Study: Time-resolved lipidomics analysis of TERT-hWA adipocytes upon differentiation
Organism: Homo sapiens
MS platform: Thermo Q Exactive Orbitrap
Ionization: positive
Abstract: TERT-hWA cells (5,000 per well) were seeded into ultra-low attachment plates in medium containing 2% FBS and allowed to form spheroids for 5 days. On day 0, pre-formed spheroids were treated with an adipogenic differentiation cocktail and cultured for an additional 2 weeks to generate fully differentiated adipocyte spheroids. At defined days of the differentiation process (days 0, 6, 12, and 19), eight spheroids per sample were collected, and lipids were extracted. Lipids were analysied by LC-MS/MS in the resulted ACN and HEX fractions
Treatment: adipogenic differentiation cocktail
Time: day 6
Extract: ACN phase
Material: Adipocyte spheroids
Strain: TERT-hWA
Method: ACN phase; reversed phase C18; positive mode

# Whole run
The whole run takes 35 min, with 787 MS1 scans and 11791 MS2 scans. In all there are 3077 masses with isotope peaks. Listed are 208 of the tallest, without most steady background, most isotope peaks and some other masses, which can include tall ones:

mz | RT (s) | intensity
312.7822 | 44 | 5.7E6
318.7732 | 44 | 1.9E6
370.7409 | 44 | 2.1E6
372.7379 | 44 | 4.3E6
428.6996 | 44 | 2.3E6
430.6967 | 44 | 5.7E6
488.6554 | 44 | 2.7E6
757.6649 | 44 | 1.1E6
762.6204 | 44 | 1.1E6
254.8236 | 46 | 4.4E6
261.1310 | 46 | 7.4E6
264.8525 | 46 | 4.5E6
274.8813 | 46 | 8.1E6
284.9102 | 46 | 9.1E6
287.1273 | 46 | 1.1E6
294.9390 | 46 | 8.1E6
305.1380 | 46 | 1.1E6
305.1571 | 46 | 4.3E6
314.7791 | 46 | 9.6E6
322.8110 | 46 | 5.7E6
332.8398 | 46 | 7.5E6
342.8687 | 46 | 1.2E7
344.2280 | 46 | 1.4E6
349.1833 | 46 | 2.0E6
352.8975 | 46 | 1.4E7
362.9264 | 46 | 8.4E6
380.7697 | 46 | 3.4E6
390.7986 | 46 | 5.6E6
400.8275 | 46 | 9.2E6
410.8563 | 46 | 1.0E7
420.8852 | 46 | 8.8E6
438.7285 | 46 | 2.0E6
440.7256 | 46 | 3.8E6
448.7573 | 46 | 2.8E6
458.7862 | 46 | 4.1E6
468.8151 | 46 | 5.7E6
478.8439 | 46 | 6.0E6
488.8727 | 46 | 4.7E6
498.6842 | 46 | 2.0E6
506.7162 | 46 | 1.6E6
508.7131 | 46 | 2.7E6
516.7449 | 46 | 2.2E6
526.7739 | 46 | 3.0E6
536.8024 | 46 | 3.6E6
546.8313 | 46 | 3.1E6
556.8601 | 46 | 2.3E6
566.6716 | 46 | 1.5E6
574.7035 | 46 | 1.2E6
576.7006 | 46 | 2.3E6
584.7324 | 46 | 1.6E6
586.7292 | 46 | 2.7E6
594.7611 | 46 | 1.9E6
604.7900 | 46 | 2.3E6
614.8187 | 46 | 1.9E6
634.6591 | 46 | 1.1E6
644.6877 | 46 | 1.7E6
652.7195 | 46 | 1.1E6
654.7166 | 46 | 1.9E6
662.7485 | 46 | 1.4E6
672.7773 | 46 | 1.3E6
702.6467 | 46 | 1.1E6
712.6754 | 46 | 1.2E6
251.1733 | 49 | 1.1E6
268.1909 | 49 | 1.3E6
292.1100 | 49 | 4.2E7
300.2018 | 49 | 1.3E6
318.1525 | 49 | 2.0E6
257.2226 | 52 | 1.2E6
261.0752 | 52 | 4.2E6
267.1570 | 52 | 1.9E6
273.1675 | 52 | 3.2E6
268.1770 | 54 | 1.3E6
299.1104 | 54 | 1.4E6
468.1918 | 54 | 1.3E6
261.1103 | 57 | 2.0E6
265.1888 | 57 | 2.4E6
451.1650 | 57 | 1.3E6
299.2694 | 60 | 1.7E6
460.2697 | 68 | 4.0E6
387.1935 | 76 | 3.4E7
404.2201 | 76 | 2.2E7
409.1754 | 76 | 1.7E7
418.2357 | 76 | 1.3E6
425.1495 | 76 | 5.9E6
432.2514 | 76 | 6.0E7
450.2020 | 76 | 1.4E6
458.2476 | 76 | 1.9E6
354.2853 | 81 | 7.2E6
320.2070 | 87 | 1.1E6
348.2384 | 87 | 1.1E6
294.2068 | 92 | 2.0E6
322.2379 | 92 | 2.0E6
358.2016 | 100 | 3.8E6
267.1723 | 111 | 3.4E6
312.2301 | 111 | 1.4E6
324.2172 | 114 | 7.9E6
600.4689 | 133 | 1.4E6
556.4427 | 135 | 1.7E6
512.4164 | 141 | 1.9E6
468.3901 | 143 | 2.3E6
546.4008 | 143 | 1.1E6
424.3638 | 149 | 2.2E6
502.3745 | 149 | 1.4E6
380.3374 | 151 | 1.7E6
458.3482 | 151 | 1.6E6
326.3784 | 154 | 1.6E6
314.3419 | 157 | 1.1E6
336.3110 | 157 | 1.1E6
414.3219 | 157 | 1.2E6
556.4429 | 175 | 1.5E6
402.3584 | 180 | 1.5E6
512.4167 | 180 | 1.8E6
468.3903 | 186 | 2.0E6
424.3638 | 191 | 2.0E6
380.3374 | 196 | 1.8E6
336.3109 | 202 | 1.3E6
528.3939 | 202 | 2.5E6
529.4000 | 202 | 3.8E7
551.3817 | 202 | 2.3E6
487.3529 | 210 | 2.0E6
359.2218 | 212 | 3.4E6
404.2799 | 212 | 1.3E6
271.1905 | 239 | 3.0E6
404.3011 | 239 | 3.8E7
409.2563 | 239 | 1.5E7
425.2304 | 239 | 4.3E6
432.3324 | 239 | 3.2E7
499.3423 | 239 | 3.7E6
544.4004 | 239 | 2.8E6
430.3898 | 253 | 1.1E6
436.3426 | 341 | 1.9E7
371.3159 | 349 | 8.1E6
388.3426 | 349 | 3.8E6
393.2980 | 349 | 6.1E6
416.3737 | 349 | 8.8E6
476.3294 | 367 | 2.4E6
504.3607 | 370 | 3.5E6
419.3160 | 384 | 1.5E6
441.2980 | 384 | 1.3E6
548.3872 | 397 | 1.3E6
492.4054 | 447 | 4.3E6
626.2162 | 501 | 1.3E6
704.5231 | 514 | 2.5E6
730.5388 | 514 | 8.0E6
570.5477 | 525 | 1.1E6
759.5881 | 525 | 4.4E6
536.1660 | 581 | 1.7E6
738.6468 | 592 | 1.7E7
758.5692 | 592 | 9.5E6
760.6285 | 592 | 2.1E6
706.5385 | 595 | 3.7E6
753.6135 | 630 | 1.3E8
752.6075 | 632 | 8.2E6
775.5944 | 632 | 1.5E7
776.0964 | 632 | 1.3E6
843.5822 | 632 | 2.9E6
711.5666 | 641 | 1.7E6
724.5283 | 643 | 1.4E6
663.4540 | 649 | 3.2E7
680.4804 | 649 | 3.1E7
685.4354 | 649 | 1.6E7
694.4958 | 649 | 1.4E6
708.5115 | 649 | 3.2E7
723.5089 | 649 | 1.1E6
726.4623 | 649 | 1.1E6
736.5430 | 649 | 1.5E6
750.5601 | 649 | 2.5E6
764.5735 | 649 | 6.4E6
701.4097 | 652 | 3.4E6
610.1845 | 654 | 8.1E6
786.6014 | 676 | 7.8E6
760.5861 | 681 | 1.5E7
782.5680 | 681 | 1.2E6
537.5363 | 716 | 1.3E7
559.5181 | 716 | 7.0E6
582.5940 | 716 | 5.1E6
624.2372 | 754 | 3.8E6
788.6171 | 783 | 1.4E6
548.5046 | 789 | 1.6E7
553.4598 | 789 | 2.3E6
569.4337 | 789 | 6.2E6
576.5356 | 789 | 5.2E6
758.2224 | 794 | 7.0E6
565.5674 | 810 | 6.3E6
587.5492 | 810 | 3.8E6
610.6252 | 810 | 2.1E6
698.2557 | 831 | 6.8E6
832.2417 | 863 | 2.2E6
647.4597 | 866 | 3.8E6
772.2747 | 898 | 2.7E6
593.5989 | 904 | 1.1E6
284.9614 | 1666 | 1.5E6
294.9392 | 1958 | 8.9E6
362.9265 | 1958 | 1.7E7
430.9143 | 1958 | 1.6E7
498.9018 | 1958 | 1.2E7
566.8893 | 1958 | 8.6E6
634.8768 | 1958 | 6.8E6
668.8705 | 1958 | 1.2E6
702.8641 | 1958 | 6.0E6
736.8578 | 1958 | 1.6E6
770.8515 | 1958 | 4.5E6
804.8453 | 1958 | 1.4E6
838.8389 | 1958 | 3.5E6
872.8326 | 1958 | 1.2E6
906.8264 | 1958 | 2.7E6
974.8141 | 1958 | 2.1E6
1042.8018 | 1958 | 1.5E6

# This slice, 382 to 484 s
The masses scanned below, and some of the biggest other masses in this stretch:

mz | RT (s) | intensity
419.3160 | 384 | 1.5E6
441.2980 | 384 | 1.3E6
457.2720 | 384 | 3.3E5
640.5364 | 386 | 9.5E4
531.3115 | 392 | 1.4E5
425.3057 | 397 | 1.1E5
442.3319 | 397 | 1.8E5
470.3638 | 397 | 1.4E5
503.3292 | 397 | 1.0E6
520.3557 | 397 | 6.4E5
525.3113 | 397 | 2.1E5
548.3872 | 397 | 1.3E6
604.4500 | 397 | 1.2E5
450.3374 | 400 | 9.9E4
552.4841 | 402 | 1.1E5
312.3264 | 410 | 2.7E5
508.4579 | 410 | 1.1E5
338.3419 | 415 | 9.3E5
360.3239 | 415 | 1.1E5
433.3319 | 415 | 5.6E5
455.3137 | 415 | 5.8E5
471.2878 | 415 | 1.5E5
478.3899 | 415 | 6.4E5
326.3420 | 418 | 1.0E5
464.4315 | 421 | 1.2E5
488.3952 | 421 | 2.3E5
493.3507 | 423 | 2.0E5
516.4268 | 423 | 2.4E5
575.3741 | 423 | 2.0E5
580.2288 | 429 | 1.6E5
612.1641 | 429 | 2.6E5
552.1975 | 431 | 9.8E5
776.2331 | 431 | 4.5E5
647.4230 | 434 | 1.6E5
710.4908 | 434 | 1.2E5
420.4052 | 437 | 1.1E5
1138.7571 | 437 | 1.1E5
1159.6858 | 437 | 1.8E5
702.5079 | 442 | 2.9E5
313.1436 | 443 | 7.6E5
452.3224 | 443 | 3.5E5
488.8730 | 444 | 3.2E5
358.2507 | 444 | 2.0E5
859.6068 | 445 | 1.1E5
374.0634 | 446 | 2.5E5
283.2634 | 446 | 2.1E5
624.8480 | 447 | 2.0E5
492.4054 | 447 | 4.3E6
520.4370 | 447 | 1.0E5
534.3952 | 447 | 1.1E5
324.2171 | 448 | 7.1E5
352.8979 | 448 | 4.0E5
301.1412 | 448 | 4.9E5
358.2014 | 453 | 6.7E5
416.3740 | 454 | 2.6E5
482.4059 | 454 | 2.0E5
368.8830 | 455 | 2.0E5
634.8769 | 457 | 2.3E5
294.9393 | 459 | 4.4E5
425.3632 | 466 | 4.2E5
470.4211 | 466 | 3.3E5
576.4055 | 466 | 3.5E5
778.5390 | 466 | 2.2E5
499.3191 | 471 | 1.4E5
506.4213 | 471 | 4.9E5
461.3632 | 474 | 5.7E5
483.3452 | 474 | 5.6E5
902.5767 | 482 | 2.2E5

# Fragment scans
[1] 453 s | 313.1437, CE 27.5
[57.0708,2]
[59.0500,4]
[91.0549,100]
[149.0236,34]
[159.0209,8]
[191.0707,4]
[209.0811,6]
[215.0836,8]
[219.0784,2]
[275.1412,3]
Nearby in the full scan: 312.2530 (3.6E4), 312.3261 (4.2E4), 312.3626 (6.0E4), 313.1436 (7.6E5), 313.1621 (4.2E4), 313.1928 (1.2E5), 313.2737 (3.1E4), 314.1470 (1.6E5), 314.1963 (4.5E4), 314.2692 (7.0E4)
Likely Benzyl butyl phthalate, CCCCOC(=O)c1ccccc1C(=O)OCc1ccccc1 or a close isomer (C19H20O4, [M+H]+). Confidence 0.83. Class: Benzene and substituted derivatives.
Peaks:
  m/z 209.0811 C11H13O4+
  m/z 191.0707 C11H11O3+
  m/z 149.0236 C8H5O3+
  m/z 91.0549 C7H7+

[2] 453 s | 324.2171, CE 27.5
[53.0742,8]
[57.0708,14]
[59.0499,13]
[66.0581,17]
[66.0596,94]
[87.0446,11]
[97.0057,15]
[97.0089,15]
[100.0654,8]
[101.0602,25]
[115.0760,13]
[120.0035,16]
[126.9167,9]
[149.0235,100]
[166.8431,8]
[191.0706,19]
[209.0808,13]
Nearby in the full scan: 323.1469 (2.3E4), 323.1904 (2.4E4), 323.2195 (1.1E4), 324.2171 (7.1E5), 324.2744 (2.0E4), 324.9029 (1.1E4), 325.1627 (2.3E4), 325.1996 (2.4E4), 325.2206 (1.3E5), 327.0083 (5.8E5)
Ion formula probably C18H30NO4+. Confidence 0.84. Class: Benzene and substituted derivatives.
Peaks:
  m/z 209.0808 C11H13O4+
  m/z 149.0235 C8H5O3+
  m/z 115.0760 C6H11O2+
  m/z 101.0602 C5H9O2+
  m/z 87.0446 C4H7O2+
  m/z 59.0499 C3H7O+
  m/z 57.0708 C4H9+
Candidates for C18H26O4 [M+NH4]+, with the chance of each:
  4-O-heptyl 1-O-propyl benzene-1,4-dicarboxylate, CCCCCCCOC(=O)c1ccc(C(=O)OCCC)cc1, p=0.07
  CCCOC(=O)c1ccccc1C(=O)OC(C(C)C)C(C)C, p=0.04
  not listed, p=0.89

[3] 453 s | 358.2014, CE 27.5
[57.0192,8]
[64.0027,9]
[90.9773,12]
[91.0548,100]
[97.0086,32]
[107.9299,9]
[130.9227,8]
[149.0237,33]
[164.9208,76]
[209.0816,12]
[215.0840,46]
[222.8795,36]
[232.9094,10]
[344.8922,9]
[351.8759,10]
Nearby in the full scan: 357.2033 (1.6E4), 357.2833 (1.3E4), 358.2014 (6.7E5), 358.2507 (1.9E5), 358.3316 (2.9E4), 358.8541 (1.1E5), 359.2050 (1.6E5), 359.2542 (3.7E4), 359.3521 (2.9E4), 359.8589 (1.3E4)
Ion formula probably C21H28NO4+. This spectrum alone may not be enough to confirm it. Much of the strong signal is not assigned to this ion.

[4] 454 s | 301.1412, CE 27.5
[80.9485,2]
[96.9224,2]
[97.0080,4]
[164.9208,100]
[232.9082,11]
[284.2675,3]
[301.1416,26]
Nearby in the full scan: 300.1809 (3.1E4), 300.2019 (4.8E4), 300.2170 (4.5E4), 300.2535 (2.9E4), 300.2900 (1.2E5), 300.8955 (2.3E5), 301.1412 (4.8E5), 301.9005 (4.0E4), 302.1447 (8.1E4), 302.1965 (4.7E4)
Composition C16H22NaO4+; not identified further. Another ion of the same compound would help confirm this. Much of the strong signal is not assigned to this ion.

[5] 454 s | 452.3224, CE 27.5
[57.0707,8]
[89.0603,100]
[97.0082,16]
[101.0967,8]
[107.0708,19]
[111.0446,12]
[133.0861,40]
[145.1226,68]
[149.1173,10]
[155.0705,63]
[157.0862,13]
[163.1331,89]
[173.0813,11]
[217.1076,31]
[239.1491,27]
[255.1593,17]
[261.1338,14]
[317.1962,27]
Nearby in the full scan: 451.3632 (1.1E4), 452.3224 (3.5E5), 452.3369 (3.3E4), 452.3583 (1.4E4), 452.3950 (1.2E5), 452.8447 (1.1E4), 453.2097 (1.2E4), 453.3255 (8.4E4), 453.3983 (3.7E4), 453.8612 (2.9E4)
Likely Bis[2-(2-butoxyethoxy)ethyl] hexandioate, CCCCOCCOCCOC(=O)CCCCC(=O)OCCOCCOCCCC (C22H42O8, [M+NH4]+). Confidence 0.71.
Peaks:
  m/z 239.1491 C10H23O6+
  m/z 217.1076 C10H17O5+
  m/z 173.0813 C8H13O4+
  m/z 163.1331 C8H19O3+ (*OCCOCCOCCCC)
  m/z 157.0862 C8H13O3+
  m/z 155.0705 C8H11O3+
  m/z 149.1173 C7H17O3+
  m/z 145.1226 C8H17O2+ (*CCOCCOCCCC)
  m/z 133.0861 C6H13O3+
  m/z 111.0446 C6H7O2+
  m/z 107.0708 C4H11O3+
  m/z 101.0967 C6H13O+ (*CCOCCCC)
  m/z 89.0603 C4H9O2+
  m/z 57.0707 C4H9+ (*CCCC)
Candidates for C22H42O8 [M+NH4]+, with the chance of each:
  Bis[2-(2-butoxyethoxy)ethyl] hexandioate, CCCCOCCOCCOC(=O)CCCCC(=O)OCCOCCOCCCC, p=0.71
  not listed, p=0.29

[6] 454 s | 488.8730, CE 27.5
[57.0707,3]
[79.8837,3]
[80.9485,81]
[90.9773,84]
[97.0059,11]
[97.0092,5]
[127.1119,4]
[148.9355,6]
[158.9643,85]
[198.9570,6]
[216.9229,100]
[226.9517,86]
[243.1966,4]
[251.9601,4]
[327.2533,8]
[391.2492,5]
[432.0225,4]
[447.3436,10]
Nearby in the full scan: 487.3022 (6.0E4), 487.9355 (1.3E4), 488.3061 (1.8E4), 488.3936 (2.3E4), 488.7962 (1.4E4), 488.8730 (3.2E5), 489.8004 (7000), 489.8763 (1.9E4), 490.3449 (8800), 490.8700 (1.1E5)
Likely inorganic or metal-containing ion. Confidence 0.80.

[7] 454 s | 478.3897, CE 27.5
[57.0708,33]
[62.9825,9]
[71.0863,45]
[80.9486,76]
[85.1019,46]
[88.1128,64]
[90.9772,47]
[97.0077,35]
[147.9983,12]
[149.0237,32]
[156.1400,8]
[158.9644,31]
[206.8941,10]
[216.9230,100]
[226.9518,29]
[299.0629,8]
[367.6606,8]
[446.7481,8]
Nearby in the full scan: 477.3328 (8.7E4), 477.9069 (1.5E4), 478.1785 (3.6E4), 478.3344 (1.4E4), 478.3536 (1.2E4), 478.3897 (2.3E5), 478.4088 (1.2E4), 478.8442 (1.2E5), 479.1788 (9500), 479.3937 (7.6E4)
Ion formula probably C29H52NO4+. A better scan would help confirm this. Much of the strong signal is not assigned to this ion.

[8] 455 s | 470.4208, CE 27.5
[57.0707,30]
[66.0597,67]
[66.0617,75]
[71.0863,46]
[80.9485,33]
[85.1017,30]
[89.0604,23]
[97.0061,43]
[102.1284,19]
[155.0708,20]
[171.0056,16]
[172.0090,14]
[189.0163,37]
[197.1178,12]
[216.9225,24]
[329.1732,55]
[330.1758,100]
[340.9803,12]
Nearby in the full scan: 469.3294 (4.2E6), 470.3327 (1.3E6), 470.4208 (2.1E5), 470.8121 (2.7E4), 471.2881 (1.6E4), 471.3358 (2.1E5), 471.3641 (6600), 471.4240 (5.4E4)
Ion formula probably C28H56NO4+. A better scan would help confirm this. The spectrum may be mixed.

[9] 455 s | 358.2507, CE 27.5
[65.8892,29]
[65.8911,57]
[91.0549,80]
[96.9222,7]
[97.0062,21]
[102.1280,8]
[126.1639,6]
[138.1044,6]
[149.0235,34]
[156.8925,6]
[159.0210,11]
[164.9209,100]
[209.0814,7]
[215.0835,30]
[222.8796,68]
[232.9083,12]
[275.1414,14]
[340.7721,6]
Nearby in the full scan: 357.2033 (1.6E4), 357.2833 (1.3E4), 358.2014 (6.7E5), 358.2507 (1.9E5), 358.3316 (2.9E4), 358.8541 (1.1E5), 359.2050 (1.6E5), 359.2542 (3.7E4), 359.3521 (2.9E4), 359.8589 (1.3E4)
Fragments with one fitting formula: 102.1280 C6H16N+, 91.0549 C7H7+. Possible markers: 91.0549 (benzyl or tropylium). The spectrum may be mixed.

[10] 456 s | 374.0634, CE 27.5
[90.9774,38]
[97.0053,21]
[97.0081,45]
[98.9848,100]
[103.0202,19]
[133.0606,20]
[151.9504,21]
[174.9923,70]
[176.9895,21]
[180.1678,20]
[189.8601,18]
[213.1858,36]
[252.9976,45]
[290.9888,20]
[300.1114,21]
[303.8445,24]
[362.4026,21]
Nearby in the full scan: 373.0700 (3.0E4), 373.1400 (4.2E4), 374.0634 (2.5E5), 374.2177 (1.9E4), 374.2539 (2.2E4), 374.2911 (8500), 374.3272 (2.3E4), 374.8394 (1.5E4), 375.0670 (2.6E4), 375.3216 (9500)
Likely inorganic or metal-containing ion. A better scan would help confirm this. Confidence 0.78.

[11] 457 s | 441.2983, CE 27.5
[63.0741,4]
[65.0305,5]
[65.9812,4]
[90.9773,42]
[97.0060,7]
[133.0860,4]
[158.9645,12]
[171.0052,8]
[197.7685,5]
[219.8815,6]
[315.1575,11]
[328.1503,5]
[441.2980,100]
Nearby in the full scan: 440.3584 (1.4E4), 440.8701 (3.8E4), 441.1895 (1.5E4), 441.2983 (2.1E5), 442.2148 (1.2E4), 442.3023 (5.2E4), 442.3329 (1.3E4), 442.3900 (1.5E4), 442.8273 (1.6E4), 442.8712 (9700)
Composition C26H42NaO4+; not identified further. A better scan would help confirm this.

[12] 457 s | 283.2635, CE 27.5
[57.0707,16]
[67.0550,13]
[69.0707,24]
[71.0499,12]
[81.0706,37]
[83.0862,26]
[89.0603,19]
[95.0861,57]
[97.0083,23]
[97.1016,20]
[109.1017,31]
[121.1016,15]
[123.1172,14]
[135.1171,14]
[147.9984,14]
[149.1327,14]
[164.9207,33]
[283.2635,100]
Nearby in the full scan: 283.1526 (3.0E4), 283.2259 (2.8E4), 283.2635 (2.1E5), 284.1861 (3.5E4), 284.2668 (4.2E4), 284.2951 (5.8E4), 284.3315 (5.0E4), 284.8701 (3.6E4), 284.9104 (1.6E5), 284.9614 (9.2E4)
Likely formula C18H34O2 ([M+H]+, ion C18H35O2+). Confidence 0.78.
Peaks:
  m/z 283.2635 precursor
  m/z 149.1327 C11H17+
  m/z 135.1171 C10H15+
  m/z 123.1172 C9H15+
  m/z 121.1016 C9H13+
  m/z 109.1017 C8H13+
  m/z 97.1016 C7H13+
  m/z 95.0861 C7H11+
  m/z 83.0862 C6H11+
  m/z 81.0706 C6H9+
  m/z 71.0499 C4H7O+
  m/z 69.0707 C5H9+
  m/z 67.0550 C5H7+
  m/z 57.0707 C4H9+

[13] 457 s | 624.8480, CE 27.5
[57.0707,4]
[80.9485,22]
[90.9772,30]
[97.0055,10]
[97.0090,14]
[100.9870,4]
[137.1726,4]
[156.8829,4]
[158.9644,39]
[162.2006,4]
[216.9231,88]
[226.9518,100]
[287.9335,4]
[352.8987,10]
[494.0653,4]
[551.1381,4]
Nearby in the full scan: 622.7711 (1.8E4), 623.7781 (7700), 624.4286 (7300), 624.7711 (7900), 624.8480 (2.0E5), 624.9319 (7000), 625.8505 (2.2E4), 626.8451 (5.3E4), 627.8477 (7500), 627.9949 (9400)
Likely inorganic or metal-containing ion. Confidence 0.80.

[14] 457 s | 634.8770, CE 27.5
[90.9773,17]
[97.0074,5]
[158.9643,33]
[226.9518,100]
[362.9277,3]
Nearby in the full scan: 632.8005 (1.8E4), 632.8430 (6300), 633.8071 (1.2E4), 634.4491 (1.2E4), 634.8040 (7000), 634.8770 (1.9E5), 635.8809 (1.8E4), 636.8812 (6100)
Likely salt cluster ion. Confidence 0.80.

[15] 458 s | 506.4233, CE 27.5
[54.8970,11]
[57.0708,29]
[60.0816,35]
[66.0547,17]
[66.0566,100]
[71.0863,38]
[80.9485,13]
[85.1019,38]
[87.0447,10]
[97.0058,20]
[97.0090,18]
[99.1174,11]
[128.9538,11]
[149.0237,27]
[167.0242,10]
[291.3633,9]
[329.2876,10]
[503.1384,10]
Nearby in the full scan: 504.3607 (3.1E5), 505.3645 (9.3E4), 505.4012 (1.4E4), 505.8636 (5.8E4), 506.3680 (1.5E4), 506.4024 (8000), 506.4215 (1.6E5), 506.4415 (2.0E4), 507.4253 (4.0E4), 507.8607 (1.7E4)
Fragments with one fitting formula: 99.1174 C7H15+, 87.0447 C4H7O2+, 85.1019 C6H13+.

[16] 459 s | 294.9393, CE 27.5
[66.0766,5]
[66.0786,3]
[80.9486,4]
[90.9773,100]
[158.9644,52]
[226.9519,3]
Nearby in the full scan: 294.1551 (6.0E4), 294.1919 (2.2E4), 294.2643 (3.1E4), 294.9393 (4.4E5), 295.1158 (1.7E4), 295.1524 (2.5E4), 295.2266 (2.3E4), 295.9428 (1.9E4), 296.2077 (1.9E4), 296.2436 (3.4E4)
Likely salt cluster ion. Confidence 0.80.

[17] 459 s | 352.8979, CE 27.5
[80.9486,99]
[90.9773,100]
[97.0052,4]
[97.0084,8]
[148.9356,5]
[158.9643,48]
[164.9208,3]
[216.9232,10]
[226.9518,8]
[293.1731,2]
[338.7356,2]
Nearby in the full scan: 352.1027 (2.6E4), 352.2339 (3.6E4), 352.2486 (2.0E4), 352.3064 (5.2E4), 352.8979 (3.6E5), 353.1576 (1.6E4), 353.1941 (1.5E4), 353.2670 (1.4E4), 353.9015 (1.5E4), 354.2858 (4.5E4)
Likely inorganic or metal-containing ion. Confidence 0.80.

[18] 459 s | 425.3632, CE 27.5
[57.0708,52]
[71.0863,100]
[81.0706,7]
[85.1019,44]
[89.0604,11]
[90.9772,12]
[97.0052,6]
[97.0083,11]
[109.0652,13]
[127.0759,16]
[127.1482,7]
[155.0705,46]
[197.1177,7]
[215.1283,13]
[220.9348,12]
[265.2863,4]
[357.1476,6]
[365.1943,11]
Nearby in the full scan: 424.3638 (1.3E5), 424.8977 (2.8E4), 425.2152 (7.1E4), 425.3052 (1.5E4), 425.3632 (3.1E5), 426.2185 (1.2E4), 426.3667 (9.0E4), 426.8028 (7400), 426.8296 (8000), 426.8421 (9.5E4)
Likely DINCH, CC(C)CCCCCCOC(=O)C1CCCCC1C(=O)OCCCCCCC(C)C (C26H48O4, [M+H]+). Confidence 0.81. Class: Fatty Acyls.
Peaks:
  m/z 215.1283 C11H19O4+
  m/z 197.1177 C11H17O3+
  m/z 155.0705 C8H11O3+
  m/z 127.1482 C9H19+ (*CCCCCCC(C)C)
  m/z 127.0759 C7H11O2+
  m/z 109.0652 C7H9O+
  m/z 85.1019 C6H13+ (*CCCC(C)C)
  m/z 81.0706 C6H9+
  m/z 71.0863 C5H11+ (*CCC(C)C)
  m/z 57.0708 C4H9+ (*CC(C)C)
Candidates for C26H48O4 [M+H]+, with the chance of each:
  DINCH, CC(C)CCCCCCOC(=O)C1CCCCC1C(=O)OCCCCCCC(C)C, p=0.81
  not listed, p=0.19

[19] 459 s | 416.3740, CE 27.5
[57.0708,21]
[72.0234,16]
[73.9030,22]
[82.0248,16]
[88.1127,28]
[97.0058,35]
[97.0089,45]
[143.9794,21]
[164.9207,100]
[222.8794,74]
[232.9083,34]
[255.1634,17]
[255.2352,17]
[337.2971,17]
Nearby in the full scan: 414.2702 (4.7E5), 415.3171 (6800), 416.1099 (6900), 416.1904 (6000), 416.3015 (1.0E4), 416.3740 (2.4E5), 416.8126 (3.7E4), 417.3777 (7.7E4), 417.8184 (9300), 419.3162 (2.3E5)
Ion formula probably C24H50NO4+. Much of the strong signal is not assigned to this ion.

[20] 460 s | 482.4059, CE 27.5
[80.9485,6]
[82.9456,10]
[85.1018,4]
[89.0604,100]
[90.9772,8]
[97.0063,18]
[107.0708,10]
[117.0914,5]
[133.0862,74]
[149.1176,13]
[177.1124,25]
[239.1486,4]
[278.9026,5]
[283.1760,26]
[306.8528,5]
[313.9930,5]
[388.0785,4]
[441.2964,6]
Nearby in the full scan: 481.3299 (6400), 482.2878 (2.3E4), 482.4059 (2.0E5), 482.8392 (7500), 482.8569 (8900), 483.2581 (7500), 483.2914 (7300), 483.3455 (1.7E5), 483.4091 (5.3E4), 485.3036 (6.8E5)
Likely formula C25H52O7 ([M+NH4]+, ion C25H56NO7+). Confidence 0.88. Class: Organooxygen compounds.
Peaks:
  m/z 283.1760 C12H27O7+
  m/z 239.1486 C10H23O6+
  m/z 149.1176 C7H17O3+
  m/z 117.0914 C6H13O2+
  m/z 107.0708 C4H11O3+
  m/z 85.1018 C6H13+
Candidates for C25H52O7 [M+NH4]+, with the chance of each:
  CCCCCCCCCCCCCOCCOCCOCCOCCOCCOCCO, p=0.27
  CCCCCCCCCCCC(C)OCCOCCOCCOCCOCCOCCO (in silico), p=0.08
  not listed, p=0.65

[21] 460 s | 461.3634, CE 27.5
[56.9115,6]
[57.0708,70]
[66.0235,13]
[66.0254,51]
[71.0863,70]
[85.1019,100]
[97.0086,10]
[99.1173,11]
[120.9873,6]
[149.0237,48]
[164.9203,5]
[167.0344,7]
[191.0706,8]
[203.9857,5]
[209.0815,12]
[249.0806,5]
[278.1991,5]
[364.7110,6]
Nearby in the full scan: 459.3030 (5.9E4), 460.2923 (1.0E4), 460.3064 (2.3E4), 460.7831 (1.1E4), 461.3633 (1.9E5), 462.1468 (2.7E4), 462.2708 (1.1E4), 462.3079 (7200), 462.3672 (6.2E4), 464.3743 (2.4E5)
Tentatively CC(C)CCCCCCCCOC(=O)c1ccccc1C(=O)OCCCCCCCC(C)C or a related isomer (C29H48O4, [M+H]+). Confidence 0.51. Class: Benzene and substituted derivatives.
Peaks:
  m/z 209.0815 C11H13O4+
  m/z 191.0706 C11H11O3+
  m/z 167.0344 C8H7O4+
  m/z 149.0237 C8H5O3+
  m/z 99.1173 C7H15+
  m/z 85.1019 C6H13+
  m/z 71.0863 C5H11+
  m/z 57.0708 C4H9+
Candidates for C29H48O4 [M+H]+, with the chance of each:
  CC(C)CCCCCCCCOC(=O)c1ccccc1C(=O)OCCCCCCCC(C)C, p=0.15
  1-O-decyl 2-O-undecyl benzene-1,2-dicarboxylate, CCCCCCCCCCCOC(=O)c1ccccc1C(=O)OCCCCCCCCCC, p=0.08
  CC(C)CCCCCCCCCCOC(=O)c1ccccc1C(=O)OCCCCCC(C)C, p=0.05
  1-O-decyl 2-O-(9-methyldecyl) benzene-1,2-dicarboxylate, CCCCCCCCCCOC(=O)c1ccccc1C(=O)OCCCCCCCCC(C)C, p=0.04
  2-O-(8-methylnonyl) 1-O-undecyl benzene-1,2-dicarboxylate, CCCCCCCCCCCOC(=O)c1ccccc1C(=O)OCCCCCCCC(C)C, p=0.03
  not listed, p=0.65

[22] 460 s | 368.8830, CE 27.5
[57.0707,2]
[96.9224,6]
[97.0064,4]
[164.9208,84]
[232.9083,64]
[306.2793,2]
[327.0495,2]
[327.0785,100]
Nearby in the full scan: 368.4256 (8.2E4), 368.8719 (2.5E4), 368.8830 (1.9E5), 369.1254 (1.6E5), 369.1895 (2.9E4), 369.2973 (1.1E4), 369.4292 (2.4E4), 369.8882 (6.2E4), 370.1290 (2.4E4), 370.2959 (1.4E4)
Likely inorganic or metal-containing ion. Confidence 0.80. The spectrum may be mixed.

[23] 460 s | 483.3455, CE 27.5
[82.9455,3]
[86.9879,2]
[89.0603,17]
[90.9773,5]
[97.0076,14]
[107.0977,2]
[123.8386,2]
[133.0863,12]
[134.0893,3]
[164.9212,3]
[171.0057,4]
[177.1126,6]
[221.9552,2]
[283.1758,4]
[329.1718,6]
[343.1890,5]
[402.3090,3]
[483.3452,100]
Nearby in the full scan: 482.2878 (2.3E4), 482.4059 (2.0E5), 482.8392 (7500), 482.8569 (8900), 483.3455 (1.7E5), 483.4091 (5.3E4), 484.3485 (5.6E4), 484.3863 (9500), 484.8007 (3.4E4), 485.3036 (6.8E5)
Elutes with scan 21, and the two masses fit one molecule, C29H48O4, as [M+H]+ there and [M+Na]+ here. The ion is then C29H48NaO4+.

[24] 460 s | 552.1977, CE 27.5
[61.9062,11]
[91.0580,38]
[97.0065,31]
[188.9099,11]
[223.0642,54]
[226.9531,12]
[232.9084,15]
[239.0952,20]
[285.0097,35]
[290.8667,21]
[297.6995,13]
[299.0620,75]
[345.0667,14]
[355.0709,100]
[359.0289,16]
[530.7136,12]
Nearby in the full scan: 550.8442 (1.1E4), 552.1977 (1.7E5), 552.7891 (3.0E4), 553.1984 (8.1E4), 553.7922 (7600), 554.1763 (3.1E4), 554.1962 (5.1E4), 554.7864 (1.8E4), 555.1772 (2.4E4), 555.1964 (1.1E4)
Likely siloxane background ion. Confidence 0.95.

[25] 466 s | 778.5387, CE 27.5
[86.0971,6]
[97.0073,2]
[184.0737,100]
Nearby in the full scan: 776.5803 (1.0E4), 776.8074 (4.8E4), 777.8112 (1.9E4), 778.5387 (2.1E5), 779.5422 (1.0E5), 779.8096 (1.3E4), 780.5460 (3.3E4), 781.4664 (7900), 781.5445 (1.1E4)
PC 36:6, C44H76NO8P, [M+H]+; phosphatidylcholine by its class-specific fragments.
Peaks:
  m/z 184.0737 C5H15NO4P+
  m/z 86.0971 C5H12N+

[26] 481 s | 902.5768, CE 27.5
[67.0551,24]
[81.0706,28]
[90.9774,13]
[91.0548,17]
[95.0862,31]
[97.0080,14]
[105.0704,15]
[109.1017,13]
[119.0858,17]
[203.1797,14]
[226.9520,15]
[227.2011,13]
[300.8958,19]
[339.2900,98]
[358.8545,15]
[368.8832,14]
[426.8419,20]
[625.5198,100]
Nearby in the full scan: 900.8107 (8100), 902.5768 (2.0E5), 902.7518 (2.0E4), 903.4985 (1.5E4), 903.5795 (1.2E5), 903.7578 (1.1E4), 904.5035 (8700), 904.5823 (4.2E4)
Fragments are those of a phosphatidylinositol. Mass fits PI 38:5, C47H81O13P, as [M+NH4]+.
Peaks:
  m/z 339.2900 C21H39O3+
  m/z 227.2011 C14H27O2+
  m/z 203.1797 C15H23+
  m/z 119.0858 C9H11+
  m/z 109.1017 C8H13+
  m/z 105.0704 C8H9+
  m/z 95.0862 C7H11+
  m/z 91.0548 C7H7+
  m/z 81.0706 C6H9+
  m/z 67.0551 C5H7+

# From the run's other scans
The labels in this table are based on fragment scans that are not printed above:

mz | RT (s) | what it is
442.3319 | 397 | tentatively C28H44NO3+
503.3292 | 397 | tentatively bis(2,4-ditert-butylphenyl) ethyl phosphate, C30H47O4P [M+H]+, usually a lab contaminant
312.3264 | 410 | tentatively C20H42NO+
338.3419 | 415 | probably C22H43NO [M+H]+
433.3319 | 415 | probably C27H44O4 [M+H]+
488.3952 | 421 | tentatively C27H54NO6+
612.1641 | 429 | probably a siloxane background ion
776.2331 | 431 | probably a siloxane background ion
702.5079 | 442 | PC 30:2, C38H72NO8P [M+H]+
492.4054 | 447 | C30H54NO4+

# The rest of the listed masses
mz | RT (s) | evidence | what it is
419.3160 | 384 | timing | probably [M+H]+ of the molecule that gives 441.2980 (C26H42O4)
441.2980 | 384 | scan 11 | probably C26H42NaO4+, which with 419.3160 and 457.2720 fits [M+Na]+ of C26H42O4
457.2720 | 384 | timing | probably [M+K]+ of the molecule that gives 441.2980 (C26H42O4)
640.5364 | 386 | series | likely a PEG-type polymer or detergent, in a series 44.026 Da apart in neutral mass
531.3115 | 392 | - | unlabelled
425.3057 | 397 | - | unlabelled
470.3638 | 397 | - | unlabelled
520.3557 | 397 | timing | probably [M+NH4]+ of the molecule that gives 503.3292 (tentatively bis(2,4-ditert-butylphenyl) ethyl phosphate), usually a lab contaminant
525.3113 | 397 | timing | probably [M+Na]+ of the molecule that gives 503.3292 (tentatively bis(2,4-ditert-butylphenyl) ethyl phosphate), usually a lab contaminant
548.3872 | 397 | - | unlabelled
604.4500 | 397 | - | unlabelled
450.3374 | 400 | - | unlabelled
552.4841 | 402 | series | likely a PEG-type polymer or detergent, in a series 44.026 Da apart in neutral mass
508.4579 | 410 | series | likely a PEG-type polymer or detergent, in a series 44.026 Da apart in neutral mass
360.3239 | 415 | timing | probably [M+Na]+ of the molecule that gives 338.3419 (C22H43NO)
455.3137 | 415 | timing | probably [M+Na]+ of the molecule that gives 433.3319 (C27H44O4)
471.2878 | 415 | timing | probably [M+K]+ of the molecule that gives 433.3319 (C27H44O4)
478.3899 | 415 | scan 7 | tentatively C29H52NO4+ (the spectrum may be mixed)
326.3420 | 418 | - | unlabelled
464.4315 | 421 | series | likely a PEG-type polymer or detergent, in a series 44.026 Da apart in neutral mass
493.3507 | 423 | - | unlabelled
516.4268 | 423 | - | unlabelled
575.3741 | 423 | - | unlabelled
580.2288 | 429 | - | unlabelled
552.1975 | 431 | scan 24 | probably a siloxane background ion
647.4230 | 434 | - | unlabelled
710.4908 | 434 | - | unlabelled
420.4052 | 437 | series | likely a PEG-type polymer or detergent, in a series 44.026 Da apart in neutral mass
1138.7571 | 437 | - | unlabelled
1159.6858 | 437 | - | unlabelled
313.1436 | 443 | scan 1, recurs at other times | likely Benzyl butyl phthalate or an isomer, C19H20O4 [M+H]+, usually a lab contaminant (perhaps background, or a peak's tail)
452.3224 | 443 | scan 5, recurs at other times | likely Bis[2-(2-butoxyethoxy)ethyl] hexandioate, C22H42O8 [M+NH4]+, usually a lab contaminant (perhaps background, or a peak's tail)
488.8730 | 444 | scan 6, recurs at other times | probably an inorganic or metal-containing ion (perhaps background, or a peak's tail)
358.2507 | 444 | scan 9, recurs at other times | unlabelled (perhaps background, or a peak's tail)
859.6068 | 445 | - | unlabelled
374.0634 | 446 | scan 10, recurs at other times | probably an inorganic or metal-containing ion (perhaps background, or a peak's tail)
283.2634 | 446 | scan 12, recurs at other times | probably C18H34O2 [M+H]+ (perhaps background, or a peak's tail)
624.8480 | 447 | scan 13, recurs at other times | probably an inorganic or metal-containing ion (perhaps background, or a peak's tail)
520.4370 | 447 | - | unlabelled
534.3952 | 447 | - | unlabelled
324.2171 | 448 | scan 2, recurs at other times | tentatively C18H30NO4+ (perhaps background, or a peak's tail)
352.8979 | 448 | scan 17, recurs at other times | probably an inorganic or metal-containing ion (perhaps background, or a peak's tail)
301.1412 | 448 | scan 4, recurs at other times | probably C16H22NaO4+ (the spectrum may be mixed) (perhaps background, or a peak's tail)
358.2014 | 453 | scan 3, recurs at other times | tentatively C21H28NO4+ (the spectrum may be mixed) (perhaps background, or a peak's tail)
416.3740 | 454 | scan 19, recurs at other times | tentatively C24H50NO4+ (the spectrum may be mixed) (perhaps background, or a peak's tail)
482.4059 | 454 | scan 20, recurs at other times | probably C25H52O7 [M+NH4]+ (perhaps background, or a peak's tail)
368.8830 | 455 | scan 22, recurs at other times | probably an inorganic or metal-containing ion (perhaps background, or a peak's tail)
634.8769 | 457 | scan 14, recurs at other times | probably a salt cluster ion (perhaps background, or a peak's tail)
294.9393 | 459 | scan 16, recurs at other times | probably a salt cluster ion (perhaps background, or a peak's tail)
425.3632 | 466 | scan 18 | likely DINCH, C26H48O4 [M+H]+, usually a lab contaminant
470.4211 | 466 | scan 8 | tentatively C28H56NO4+ (the spectrum may be mixed)
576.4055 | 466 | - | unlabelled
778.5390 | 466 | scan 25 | PC 36:6, C44H76NO8P [M+H]+
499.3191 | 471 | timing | probably [M+K]+ of the molecule that gives 461.3632 (C29H48O4), usually a lab contaminant
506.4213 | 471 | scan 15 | unlabelled
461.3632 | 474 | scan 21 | tentatively CC(C)CCCCCCCCOC(=O)c1ccccc1C(=O)OCCCCCCCC(C)C or an isomer, C29H48O4 [M+H]+, usually a lab contaminant
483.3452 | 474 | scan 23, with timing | probably [M+Na]+ of the molecule that gives 461.3632 (C29H48O4), usually a lab contaminant
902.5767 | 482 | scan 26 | PI 38:5, C47H81O13P [M+NH4]+

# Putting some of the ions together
- At 384 s, 3 masses probably come from one molecule, C26H42O4: 441.2980 [M+Na]+, 419.3160 [M+H]+ and 457.2720 [M+K]+.
- At 397 s, 3 masses probably come from one molecule, tentatively bis(2,4-ditert-butylphenyl) ethyl phosphate (C30H47O4P), usually a lab contaminant: 503.3292 [M+H]+, 525.3113 [M+Na]+ and 520.3557 [M+NH4]+.
- At 415 s, 2 masses probably come from one molecule, C22H43NO: 338.3419 [M+H]+ and 360.3239 [M+Na]+.
- At 415 s, 3 masses probably come from one molecule, C27H44O4: 433.3319 [M+H]+, 455.3137 [M+Na]+ and 471.2878 [M+K]+.
- At 474 s, 3 masses probably come from one molecule, tentatively CC(C)CCCCCCCCOC(=O)c1ccccc1C(=O)OCCCCCCCC(C)C or an isomer (C29H48O4), usually a lab contaminant: 461.3632 [M+H]+, 483.3452 [M+Na]+ and 499.3191 [M+K]+.